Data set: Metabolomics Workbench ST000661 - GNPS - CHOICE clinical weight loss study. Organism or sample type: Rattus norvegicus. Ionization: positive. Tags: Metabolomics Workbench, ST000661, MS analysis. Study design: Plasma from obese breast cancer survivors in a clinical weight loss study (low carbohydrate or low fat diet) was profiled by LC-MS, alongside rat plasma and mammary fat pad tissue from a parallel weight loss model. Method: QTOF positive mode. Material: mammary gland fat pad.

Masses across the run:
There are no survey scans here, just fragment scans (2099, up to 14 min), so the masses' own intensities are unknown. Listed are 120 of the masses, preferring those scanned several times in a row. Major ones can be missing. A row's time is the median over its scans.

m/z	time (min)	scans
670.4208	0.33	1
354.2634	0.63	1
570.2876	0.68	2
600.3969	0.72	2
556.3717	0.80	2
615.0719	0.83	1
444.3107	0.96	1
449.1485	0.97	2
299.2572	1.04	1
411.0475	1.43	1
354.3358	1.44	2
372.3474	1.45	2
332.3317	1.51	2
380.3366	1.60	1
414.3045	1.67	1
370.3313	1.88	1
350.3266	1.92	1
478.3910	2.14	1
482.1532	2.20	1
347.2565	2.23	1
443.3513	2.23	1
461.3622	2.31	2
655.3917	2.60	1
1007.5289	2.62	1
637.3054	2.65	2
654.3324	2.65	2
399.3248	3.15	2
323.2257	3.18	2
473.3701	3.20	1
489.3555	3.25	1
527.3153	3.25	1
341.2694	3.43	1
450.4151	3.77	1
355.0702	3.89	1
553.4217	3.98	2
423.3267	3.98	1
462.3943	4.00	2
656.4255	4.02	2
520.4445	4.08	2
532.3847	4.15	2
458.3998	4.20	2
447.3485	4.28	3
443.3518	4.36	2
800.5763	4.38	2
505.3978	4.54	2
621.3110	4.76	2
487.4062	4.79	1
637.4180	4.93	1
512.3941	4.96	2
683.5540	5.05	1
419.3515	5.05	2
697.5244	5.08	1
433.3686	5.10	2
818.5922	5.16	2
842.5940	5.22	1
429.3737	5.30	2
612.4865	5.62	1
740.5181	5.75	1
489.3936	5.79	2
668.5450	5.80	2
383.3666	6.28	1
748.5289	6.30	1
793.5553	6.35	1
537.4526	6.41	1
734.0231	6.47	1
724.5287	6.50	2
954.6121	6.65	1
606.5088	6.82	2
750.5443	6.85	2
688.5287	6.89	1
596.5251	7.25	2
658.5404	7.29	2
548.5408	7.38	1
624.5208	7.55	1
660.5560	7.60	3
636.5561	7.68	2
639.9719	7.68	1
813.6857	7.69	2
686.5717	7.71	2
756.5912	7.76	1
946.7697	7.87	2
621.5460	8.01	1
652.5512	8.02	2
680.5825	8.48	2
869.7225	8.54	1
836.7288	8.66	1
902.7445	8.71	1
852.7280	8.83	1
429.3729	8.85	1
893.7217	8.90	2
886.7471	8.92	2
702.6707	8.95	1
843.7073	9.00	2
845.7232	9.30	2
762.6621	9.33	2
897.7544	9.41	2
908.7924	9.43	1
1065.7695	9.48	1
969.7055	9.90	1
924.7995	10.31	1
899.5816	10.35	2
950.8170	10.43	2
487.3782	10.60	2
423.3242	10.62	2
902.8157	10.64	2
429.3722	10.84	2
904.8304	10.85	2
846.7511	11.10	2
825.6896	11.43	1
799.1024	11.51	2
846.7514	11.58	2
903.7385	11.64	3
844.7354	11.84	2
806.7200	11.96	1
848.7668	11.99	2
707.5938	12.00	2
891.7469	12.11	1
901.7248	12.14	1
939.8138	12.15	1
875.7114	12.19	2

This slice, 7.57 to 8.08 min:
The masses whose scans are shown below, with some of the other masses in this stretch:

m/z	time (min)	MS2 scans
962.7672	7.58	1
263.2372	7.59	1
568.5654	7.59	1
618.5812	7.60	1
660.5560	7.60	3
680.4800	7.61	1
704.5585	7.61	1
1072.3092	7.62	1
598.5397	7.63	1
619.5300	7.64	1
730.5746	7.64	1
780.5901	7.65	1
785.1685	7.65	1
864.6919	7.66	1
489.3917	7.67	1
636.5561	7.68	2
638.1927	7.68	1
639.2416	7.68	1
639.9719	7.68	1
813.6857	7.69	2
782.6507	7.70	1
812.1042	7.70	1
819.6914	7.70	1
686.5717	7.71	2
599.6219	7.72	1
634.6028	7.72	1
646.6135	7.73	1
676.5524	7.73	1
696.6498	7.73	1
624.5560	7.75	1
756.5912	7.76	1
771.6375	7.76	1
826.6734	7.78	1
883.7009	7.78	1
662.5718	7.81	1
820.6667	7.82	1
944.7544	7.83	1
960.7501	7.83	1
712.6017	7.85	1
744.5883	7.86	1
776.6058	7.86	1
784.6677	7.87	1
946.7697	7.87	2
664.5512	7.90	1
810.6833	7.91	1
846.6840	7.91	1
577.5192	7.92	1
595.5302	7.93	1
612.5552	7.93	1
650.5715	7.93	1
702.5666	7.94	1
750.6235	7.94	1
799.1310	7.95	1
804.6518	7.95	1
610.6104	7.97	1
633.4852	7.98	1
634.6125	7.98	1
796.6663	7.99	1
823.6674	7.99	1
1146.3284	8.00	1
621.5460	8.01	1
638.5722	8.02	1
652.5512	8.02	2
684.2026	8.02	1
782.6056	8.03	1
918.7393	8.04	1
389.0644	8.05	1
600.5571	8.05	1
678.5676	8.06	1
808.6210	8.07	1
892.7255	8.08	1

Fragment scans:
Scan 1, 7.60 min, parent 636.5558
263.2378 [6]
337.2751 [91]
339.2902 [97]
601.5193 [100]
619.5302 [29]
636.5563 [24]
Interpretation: diacylglycerol; DG 18:1_18:2; C39H70O5; [M+NH4]+.
Peak assignments:
636.5563 precursor
619.5302 C39H71O5+ (loss of NH3)
601.5193 C39H69O4+ (loss of H2O + NH3)
339.2902 C21H39O3+
337.2751 C21H37O3+
263.2378 C18H31O+

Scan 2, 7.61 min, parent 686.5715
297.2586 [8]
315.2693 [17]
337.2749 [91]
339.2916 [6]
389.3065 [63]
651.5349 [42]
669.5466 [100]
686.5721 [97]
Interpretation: diacylglycerol; DG 18:2_22:4; C43H72O5; [M+NH4]+. Double-bond positions are not determined.
Peak assignments:
686.5721 precursor
669.5466 C43H73O5+ (loss of NH3)
651.5349 C43H71O4+ (loss of H2O + NH3)
389.3065 C25H41O3+
339.2916 C21H39O3+
337.2749 C21H37O3+
315.2693 C22H35O+
297.2586 C22H33+

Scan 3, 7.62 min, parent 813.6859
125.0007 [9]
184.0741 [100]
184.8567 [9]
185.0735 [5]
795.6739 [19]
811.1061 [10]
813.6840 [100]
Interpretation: SM 42:2;O2, C47H93N2O6P, [M+H]+; sphingomyelin by its class-specific fragments.
Peak assignments:
813.6840 precursor
795.6739 C47H92N2O5P+ (loss of H2O)
184.0741 C5H15NO4P+
125.0007 C2H6O4P+

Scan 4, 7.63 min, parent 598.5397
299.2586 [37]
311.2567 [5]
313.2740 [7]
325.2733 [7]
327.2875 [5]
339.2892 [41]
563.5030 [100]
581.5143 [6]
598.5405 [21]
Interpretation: Fragments are those of a diacylglycerol. Mass fits DG 15:0_18:1, C36H68O5, as [M+NH4]+.
Peak assignments:
598.5405 precursor
581.5143 C36H69O5+ (loss of NH3)
563.5030 C36H67O4+ (loss of H2O + NH3)
339.2892 C21H39O3+
327.2875 C20H39O3+
325.2733 C20H37O3+
313.2740 C19H37O3+
311.2567 C19H35O3+
299.2586 C18H35O3+

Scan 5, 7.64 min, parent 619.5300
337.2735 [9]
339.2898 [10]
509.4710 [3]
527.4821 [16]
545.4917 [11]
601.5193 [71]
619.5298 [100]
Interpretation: Comes out with scan 1, and the two masses fit one molecule, C39H70O5, as [M+NH4]+ there and [M+H]+ here. The ion is then C39H71O5+.
Peak assignments:
619.5298 precursor
601.5193 C39H69O4+ (loss of H2O)
545.4917 C36H65O3+ (loss of C3H6O2)
527.4821 C36H63O2+ (loss of C3H8O3)
509.4710 C36H61O+
339.2898 C21H39O3+
337.2735 C21H37O3+

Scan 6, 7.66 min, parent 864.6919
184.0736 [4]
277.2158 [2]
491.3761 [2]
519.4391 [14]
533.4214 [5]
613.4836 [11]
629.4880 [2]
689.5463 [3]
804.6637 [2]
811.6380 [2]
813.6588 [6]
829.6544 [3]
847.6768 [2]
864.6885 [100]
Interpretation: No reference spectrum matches. No formula scored well. Mass differences fit H2O + NH3 to 829.6544.

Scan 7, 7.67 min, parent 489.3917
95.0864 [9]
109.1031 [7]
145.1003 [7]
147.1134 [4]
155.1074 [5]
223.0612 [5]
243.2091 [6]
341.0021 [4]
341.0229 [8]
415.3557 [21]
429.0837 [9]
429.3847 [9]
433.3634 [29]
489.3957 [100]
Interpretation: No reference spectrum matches. No formula scored well. Fragments with one fitting formula: 155.1074 C9H15O2+, 95.0864 C7H11+.

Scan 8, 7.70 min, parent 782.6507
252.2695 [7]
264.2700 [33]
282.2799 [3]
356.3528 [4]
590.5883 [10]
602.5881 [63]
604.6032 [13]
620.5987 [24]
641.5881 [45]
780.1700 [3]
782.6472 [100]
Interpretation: Fragments are those of a hexosylceramide. Mass fits HexCer 18:1;O2/22:1, C46H87NO8, as [M+H]+.
Peak assignments:
782.6472 precursor
641.5881 C43H77O3+
620.5987 C40H78NO3+ (loss of C6H10O5)
604.6032 C40H78NO2+ (loss of C6H10O6)
602.5881 C40H76NO2+ (loss of C6H12O6)
590.5883 C39H76NO2+ (loss of C7H12O6)
356.3528 C22H46NO2+
282.2799 C18H36NO+
264.2700 C18H34N+
252.2695 C17H34N+

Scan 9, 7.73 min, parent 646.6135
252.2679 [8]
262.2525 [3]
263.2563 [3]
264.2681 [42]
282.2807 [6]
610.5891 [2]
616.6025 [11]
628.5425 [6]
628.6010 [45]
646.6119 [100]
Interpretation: ceramide; Cer 18:1;O2/24:2; C42H79NO3; [M+H]+.
Peak assignments:
646.6119 precursor
628.6010 C42H78NO2+ (loss of H2O)
616.6025 C41H78NO2+ (loss of CH2O)
610.5891 C42H76NO+ (loss of 2 H2O)
282.2807 C18H36NO+
264.2681 C18H34N+
262.2525 C18H32N+
252.2679 C17H34N+

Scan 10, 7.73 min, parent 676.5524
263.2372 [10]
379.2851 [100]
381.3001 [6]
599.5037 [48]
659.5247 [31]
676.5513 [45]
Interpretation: Best ion formula, uncertain: C41H74NO6+.
Peak assignments:
676.5513 precursor
659.5247 C41H71O6+ (loss of NH3)
599.5037 C39H67O4+ (loss of C2H7NO2)
381.3001 C23H41O4+
379.2851 C23H39O4+
263.2372 C18H31O+

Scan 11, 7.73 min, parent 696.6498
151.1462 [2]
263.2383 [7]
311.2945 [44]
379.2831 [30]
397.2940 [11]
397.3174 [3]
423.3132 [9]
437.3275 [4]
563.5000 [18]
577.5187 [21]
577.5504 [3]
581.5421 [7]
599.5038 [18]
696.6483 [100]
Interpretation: Best ion formula, uncertain: C43H86NO5+. (p = 0.85).
Peak assignments:
696.6483 precursor
379.2831 C23H39O4+
311.2945 C20H39O2+
263.2383 C18H31O+

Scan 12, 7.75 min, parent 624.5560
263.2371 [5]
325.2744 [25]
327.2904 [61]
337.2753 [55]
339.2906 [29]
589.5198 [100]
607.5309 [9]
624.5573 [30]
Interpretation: [M+NH4]+ of DG 35:2, C38H70O5 (rule-based lipid annotation).
Peak assignments:
624.5573 precursor
607.5309 C38H71O5+ (loss of NH3)
589.5198 C38H69O4+ (loss of H2O + NH3)
339.2906 C21H39O3+
337.2753 C21H37O3+
327.2904 C20H39O3+
325.2744 C20H37O3+
263.2371 C18H31O+

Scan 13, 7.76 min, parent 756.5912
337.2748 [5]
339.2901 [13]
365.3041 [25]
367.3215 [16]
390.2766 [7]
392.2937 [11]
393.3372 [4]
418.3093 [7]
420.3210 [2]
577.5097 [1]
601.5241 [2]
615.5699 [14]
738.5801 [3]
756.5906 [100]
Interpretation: Likely formula C43H82NO7P ([M+H]+, ion C43H83NO7P+). (p = 0.96). Likely class: Glycerophospholipids.
Peak assignments:
756.5906 precursor
738.5801 C43H81NO6P+ (loss of H2O)
615.5699 C41H75O3+ (loss of C2H8NO4P)
418.3093 C22H45NO4P+
393.3372 C25H45O3+
390.2766 C20H41NO4P+
367.3215 C23H43O3+
365.3041 C23H41O3+
339.2901 C21H39O3+
337.2748 C21H37O3+

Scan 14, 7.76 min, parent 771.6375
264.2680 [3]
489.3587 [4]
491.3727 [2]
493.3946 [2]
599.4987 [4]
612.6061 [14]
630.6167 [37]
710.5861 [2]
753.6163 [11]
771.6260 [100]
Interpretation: Likely formula C44H87N2O6P ([M+H]+, ion C44H88N2O6P+). (p = 0.96). Likely class: Organic phosphoric acids and derivatives.
Peak assignments:
710.5861 C42H81NO5P+ (loss of C2H7NO)
630.6167 C42H80NO2+ (loss of C2H8NO4P)
612.6061 C42H78NO+
264.2680 C18H34N+

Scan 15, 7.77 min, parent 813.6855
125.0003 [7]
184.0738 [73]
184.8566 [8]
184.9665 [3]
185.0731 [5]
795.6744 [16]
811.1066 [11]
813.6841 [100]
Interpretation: Lipid: SM 42:2;O2 (C47H93N2O6P, [M+H]+).
Peak assignments:
813.6841 precursor
795.6744 C47H92N2O5P+ (loss of H2O)
184.0738 C5H15NO4P+
125.0003 C2H6O4P+

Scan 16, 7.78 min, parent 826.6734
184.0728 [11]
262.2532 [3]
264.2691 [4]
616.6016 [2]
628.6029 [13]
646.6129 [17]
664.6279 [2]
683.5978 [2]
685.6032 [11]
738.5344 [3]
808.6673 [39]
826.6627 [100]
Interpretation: Likely formula C48H91NO9 ([M+H]+, ion C48H92NO9+). (p = 0.94).
Peak assignments:
808.6673 C48H90NO8+ (loss of H2O)
685.6032 C41H81O7+ (loss of C7H11NO2)
683.5978 C45H79O4+
664.6279 C42H82NO4+ (loss of C6H10O5)
646.6129 C42H80NO3+ (loss of C6H12O6)
628.6029 C42H78NO2+ (loss of C6H14O7)
616.6016 C41H78NO2+
264.2691 C18H34N+
262.2532 C18H32N+

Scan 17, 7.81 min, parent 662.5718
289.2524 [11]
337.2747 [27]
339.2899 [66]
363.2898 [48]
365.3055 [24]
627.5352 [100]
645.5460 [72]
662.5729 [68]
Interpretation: DG 38:4, C41H72O5, [M+NH4]+; diacylglycerol by its class-specific fragments.
Peak assignments:
662.5729 precursor
645.5460 C41H73O5+ (loss of NH3)
627.5352 C41H71O4+ (loss of H2O + NH3)
365.3055 C23H41O3+
363.2898 C23H39O3+
339.2899 C21H39O3+
337.2747 C21H37O3+
289.2524 C20H33O+

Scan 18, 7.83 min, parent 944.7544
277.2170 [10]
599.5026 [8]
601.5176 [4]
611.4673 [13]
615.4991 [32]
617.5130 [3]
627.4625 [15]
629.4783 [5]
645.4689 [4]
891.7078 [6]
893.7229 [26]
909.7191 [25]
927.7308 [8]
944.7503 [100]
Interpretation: Best ion formula, uncertain: C57H102NO9+.
Peak assignments:
944.7503 precursor
927.7308 C57H99O9+ (loss of NH3)
909.7191 C57H97O8+ (loss of H2O + NH3)
891.7078 C57H95O7+ (loss of 2 H2O + NH3)
645.4689 C39H65O7+
629.4783 C39H65O6+
627.4625 C39H63O6+
617.5130 C39H69O5+
615.4991 C39H67O5+
611.4673 C39H63O5+
601.5176 C39H69O4+
599.5026 C39H67O4+
277.2170 C18H29O2+

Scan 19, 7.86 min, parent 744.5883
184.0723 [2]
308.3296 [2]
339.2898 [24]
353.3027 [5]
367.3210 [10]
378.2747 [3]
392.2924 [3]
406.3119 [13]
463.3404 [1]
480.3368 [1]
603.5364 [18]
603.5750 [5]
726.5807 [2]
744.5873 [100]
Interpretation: Ion formula C42H83NO7P+; adduct and structure open. (p = 0.98).
Peak assignments:
744.5873 precursor
726.5807 C42H81NO6P+ (loss of H2O)
603.5750 C40H75O3+ (loss of C2H8NO4P)
603.5364 C39H71O4+
406.3119 C28H40NO+
378.2747 C19H41NO4P+
367.3210 C23H43O3+
339.2898 C21H39O3+
308.3296 C21H42N+
184.0723 C5H15NO4P+

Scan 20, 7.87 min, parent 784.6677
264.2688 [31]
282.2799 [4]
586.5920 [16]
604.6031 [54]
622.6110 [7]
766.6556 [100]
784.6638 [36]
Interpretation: Fragments are those of a hexosylceramide. Mass fits HexCer 18:1;O2/22:0, C46H89NO8, as [M+H]+.
Peak assignments:
784.6638 precursor
766.6556 C46H88NO7+ (loss of H2O)
622.6110 C40H80NO3+ (loss of C6H10O5)
604.6031 C40H78NO2+ (loss of C6H12O6)
586.5920 C40H76NO+ (loss of C6H14O7)
282.2799 C18H36NO+
264.2688 C18H34N+

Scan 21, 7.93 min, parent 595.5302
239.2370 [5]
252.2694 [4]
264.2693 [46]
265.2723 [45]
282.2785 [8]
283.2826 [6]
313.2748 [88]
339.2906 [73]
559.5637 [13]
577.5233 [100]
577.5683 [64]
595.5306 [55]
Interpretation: Likely formula C37H70O5 ([M+H]+, ion C37H71O5+). (p = 0.95). Likely class: Glycerolipids.
Peak assignments:
595.5306 precursor
577.5233 C37H69O4+ (loss of H2O)
339.2906 C21H39O3+
313.2748 C19H37O3+
239.2370 C16H31O+

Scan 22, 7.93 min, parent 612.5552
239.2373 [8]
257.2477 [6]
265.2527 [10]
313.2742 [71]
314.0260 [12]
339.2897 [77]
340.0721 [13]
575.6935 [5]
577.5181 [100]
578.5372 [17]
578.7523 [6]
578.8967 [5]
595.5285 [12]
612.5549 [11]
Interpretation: Elutes with scan 21, and the two masses fit one molecule, C37H70O5, as [M+H]+ there and [M+NH4]+ here. DG 16:0_18:1, C37H70O5, [M+NH4]+; diacylglycerol by its class-specific fragments.
Peak assignments:
612.5549 precursor
595.5285 C37H71O5+ (loss of NH3)
577.5181 C37H69O4+ (loss of H2O + NH3)
339.2897 C21H39O3+
313.2742 C19H37O3+
265.2527 C18H33O+
257.2477 C16H33O2+
239.2373 C16H31O+

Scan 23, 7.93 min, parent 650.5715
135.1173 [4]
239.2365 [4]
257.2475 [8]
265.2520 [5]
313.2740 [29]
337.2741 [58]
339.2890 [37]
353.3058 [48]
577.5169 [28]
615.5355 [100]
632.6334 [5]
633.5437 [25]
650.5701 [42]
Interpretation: Level 3: DG 37:3 | C40H72O5 | [M+NH4]+.
Peak assignments:
650.5701 precursor
633.5437 C40H73O5+ (loss of NH3)
615.5355 C40H71O4+ (loss of H2O + NH3)
577.5169 C37H69O4+ (loss of C3H7NO)
353.3058 C22H41O3+
339.2890 C21H39O3+
337.2741 C21H37O3+
313.2740 C19H37O3+
265.2520 C18H33O+
257.2475 C16H33O2+
239.2365 C16H31O+
135.1173 C10H15+

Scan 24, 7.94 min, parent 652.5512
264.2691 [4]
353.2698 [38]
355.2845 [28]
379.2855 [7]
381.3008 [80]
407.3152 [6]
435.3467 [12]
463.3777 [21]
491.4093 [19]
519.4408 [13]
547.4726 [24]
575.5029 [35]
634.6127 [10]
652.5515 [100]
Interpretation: [M+NH4]+ of TG 36:2, C39H70O6 (rule-based lipid annotation).
Peak assignments:
652.5515 precursor
575.5029 C37H67O4+ (loss of C2H7NO2)
547.4726 C35H63O4+ (loss of C4H11NO2)
519.4408 C33H59O4+ (loss of C6H15NO2)
491.4093 C31H55O4+ (loss of C8H19NO2)
463.3777 C29H51O4+ (loss of C10H23NO2)
435.3467 C27H47O4+
407.3152 C25H43O4+
381.3008 C23H41O4+
379.2855 C23H39O4+
355.2845 C21H39O4+
353.2698 C21H37O4+
264.2691 C18H34N+

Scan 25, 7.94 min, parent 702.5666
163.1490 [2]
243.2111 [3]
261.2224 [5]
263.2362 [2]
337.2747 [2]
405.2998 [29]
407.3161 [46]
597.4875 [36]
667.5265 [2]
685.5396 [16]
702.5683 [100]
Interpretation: Likely formula C43H72O6 ([M+NH4]+, ion C43H76NO6+). (p = 0.98). Likely class: Glycerolipids.
Peak assignments:
702.5683 precursor
685.5396 C43H73O6+ (loss of NH3)
667.5265 C43H71O5+ (loss of H2O + NH3)
597.4875 C39H65O4+ (loss of C4H11NO2)
407.3161 C25H43O4+
405.2998 C25H41O4+
337.2747 C21H37O3+
263.2362 C18H31O+
261.2224 C18H29O+
243.2111 C18H27+
163.1490 C12H19+

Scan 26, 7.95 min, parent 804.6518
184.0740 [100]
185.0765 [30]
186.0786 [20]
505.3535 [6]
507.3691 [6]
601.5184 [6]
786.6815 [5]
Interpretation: PC 37:0, C45H90NO8P, [M+H]+; phosphatidylcholine by its class-specific fragments.
Peak assignments:
184.0740 C5H15NO4P+

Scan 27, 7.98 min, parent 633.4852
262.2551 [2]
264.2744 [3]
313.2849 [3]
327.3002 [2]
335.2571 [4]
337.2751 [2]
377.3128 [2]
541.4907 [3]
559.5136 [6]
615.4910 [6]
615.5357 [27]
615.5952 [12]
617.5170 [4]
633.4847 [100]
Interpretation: Elutes with scan 22, and together they fit one molecule, C37H70O5, as [M+NH4]+ there and [M+K]+ here. So this ion is probably C37H70KO5+.

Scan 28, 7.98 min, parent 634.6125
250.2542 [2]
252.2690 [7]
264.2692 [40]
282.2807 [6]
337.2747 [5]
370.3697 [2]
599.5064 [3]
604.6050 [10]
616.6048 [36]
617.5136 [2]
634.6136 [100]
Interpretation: Lipid: Cer 18:1;O2/23:1 (C41H79NO3, [M+H]+).
Peak assignments:
634.6136 precursor
616.6048 C41H78NO2+ (loss of H2O)
604.6050 C40H78NO2+ (loss of CH2O)
370.3697 C23H48NO2+
337.2747 C21H37O3+
282.2807 C18H36NO+
264.2692 C18H34N+
252.2690 C17H34N+
250.2542 C17H32N+

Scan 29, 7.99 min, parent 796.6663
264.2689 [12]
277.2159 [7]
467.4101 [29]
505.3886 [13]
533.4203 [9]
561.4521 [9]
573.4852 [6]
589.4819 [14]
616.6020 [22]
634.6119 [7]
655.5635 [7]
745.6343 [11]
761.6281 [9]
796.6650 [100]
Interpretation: hexosylceramide; HexCer 18:1;O2/23:1; C47H89NO8; [M+H]+.
Peak assignments:
796.6650 precursor
761.6281 C47H85O7+ (loss of H2O + NH3)
634.6119 C41H80NO3+ (loss of C6H10O5)
616.6020 C41H78NO2+ (loss of C6H12O6)
467.4101 C29H55O4+
277.2159 C18H29O2+
264.2689 C18H34N+

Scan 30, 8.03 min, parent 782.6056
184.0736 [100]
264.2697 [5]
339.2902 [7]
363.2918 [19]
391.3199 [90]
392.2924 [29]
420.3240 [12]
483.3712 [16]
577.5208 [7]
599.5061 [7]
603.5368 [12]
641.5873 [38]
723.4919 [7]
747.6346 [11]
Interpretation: Best ion formula, uncertain: C45H85NO7P+. (p = 0.80). Likely class: Glycerophospholipids. A better scan would help confirm this.
Peak assignments:
641.5873 C43H77O3+ (loss of C2H8NO4P)
603.5368 C39H71O4+ (loss of C6H14NO3P)
599.5061 C39H67O4+
577.5208 C37H69O4+
391.3199 C25H43O3+
339.2902 C21H39O3+
264.2697 C18H34N+
184.0736 C5H15NO4P+

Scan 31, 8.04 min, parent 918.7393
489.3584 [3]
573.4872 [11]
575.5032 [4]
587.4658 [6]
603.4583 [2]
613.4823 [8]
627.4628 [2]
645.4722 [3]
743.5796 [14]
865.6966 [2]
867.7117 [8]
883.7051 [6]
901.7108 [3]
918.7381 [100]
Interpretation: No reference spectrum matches. No formula scored well. Mass differences fit NH3 to 901.7108, H2O + NH3 to 883.7051.

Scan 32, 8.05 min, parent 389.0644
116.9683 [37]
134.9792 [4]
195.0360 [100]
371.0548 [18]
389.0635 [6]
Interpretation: Possibly a dimer of the ion at 195.0360. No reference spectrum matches. No formula scored well. Mass differences fit H2O to 371.0548.

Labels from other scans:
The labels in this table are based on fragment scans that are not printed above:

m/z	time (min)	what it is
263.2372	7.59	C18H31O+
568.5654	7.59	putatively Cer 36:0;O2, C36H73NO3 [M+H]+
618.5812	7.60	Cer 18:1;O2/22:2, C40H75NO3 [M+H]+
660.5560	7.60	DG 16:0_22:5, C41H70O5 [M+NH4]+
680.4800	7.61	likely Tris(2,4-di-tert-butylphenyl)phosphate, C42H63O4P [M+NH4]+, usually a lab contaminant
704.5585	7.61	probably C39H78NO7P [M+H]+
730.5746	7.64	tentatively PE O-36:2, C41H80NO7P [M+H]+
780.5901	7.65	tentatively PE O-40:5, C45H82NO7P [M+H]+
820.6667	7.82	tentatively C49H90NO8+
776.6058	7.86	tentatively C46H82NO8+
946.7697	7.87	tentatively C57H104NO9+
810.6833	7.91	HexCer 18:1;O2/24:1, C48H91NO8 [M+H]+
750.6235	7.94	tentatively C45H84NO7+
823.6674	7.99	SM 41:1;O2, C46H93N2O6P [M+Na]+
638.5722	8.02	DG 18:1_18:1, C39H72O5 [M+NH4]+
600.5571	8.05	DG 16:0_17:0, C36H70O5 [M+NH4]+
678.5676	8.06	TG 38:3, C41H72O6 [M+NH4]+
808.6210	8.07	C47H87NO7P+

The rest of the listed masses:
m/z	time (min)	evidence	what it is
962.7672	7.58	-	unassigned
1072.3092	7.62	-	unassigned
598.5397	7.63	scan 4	DG 15:0_18:1, C36H68O5 [M+NH4]+
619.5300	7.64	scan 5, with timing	probably [M+H]+ of the molecule that gives 636.5561 (DG 18:1_18:2)
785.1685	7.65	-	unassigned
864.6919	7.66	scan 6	unassigned
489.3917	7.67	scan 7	unassigned
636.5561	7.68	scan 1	DG 18:1_18:2, C39H70O5 [M+NH4]+
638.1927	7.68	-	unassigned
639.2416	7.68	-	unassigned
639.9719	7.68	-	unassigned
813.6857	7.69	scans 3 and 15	SM 42:2;O2, C47H93N2O6P [M+H]+
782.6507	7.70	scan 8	HexCer 18:1;O2/22:1, C46H87NO8 [M+H]+
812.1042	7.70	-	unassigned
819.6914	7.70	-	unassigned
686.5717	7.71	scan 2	DG 18:2_22:4, C43H72O5 [M+NH4]+
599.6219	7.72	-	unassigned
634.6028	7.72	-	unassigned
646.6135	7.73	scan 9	Cer 18:1;O2/24:2, C42H79NO3 [M+H]+
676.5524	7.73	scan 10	tentatively C41H74NO6+
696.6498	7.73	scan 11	tentatively C43H86NO5+
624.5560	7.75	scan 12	DG 35:2, C38H70O5 [M+NH4]+
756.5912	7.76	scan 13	probably C43H82NO7P [M+H]+
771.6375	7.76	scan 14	probably C44H87N2O6P [M+H]+
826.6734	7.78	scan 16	probably C48H91NO9 [M+H]+
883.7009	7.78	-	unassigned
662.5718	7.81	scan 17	DG 38:4, C41H72O5 [M+NH4]+
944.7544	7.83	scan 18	tentatively C57H102NO9+
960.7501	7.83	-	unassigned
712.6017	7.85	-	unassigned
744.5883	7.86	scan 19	C42H83NO7P+
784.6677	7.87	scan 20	HexCer 18:1;O2/22:0, C46H89NO8 [M+H]+
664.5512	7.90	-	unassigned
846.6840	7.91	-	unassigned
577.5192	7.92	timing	probably [M+H-H2O]+ of the molecule that gives 612.5552 (DG 16:0_18:1)
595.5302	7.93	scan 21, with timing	probably [M+H]+ of the molecule that gives 612.5552 (DG 16:0_18:1)
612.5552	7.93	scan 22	DG 16:0_18:1, C37H70O5 [M+NH4]+
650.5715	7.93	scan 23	DG 37:3, C40H72O5 [M+NH4]+
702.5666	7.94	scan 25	probably C43H72O6 [M+NH4]+
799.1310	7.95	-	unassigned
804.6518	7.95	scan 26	PC 37:0, C45H90NO8P [M+H]+
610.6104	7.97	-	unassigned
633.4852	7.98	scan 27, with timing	probably [M+K]+ of the molecule that gives 612.5552 (DG 16:0_18:1)
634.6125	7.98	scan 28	Cer 18:1;O2/23:1, C41H79NO3 [M+H]+
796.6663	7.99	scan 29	HexCer 18:1;O2/23:1, C47H89NO8 [M+H]+
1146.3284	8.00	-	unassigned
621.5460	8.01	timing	probably [M+H]+ of the molecule that gives 638.5722 (DG 18:1_18:1)
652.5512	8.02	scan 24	TG 36:2, C39H70O6 [M+NH4]+
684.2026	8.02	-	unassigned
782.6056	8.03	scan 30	tentatively C45H85NO7P+
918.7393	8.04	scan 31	unassigned
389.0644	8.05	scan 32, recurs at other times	unassigned (perhaps background, or a peak's tail)
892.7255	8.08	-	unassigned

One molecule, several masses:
- At 7.68 min, 2 masses probably come from one molecule, DG 18:1_18:2 (C39H70O5): 636.5561 [M+NH4]+ and 619.5300 [M+H]+.
- At 7.93 min, 4 masses probably come from one molecule, DG 16:0_18:1 (C37H70O5): 612.5552 [M+NH4]+, 595.5302 [M+H]+, 633.4852 [M+K]+ and 577.5192 [M+H-H2O]+.
- At 8.02 min, 2 masses probably come from one molecule, DG 18:1_18:1 (C39H72O5): 638.5722 [M+NH4]+ and 621.5460 [M+H]+.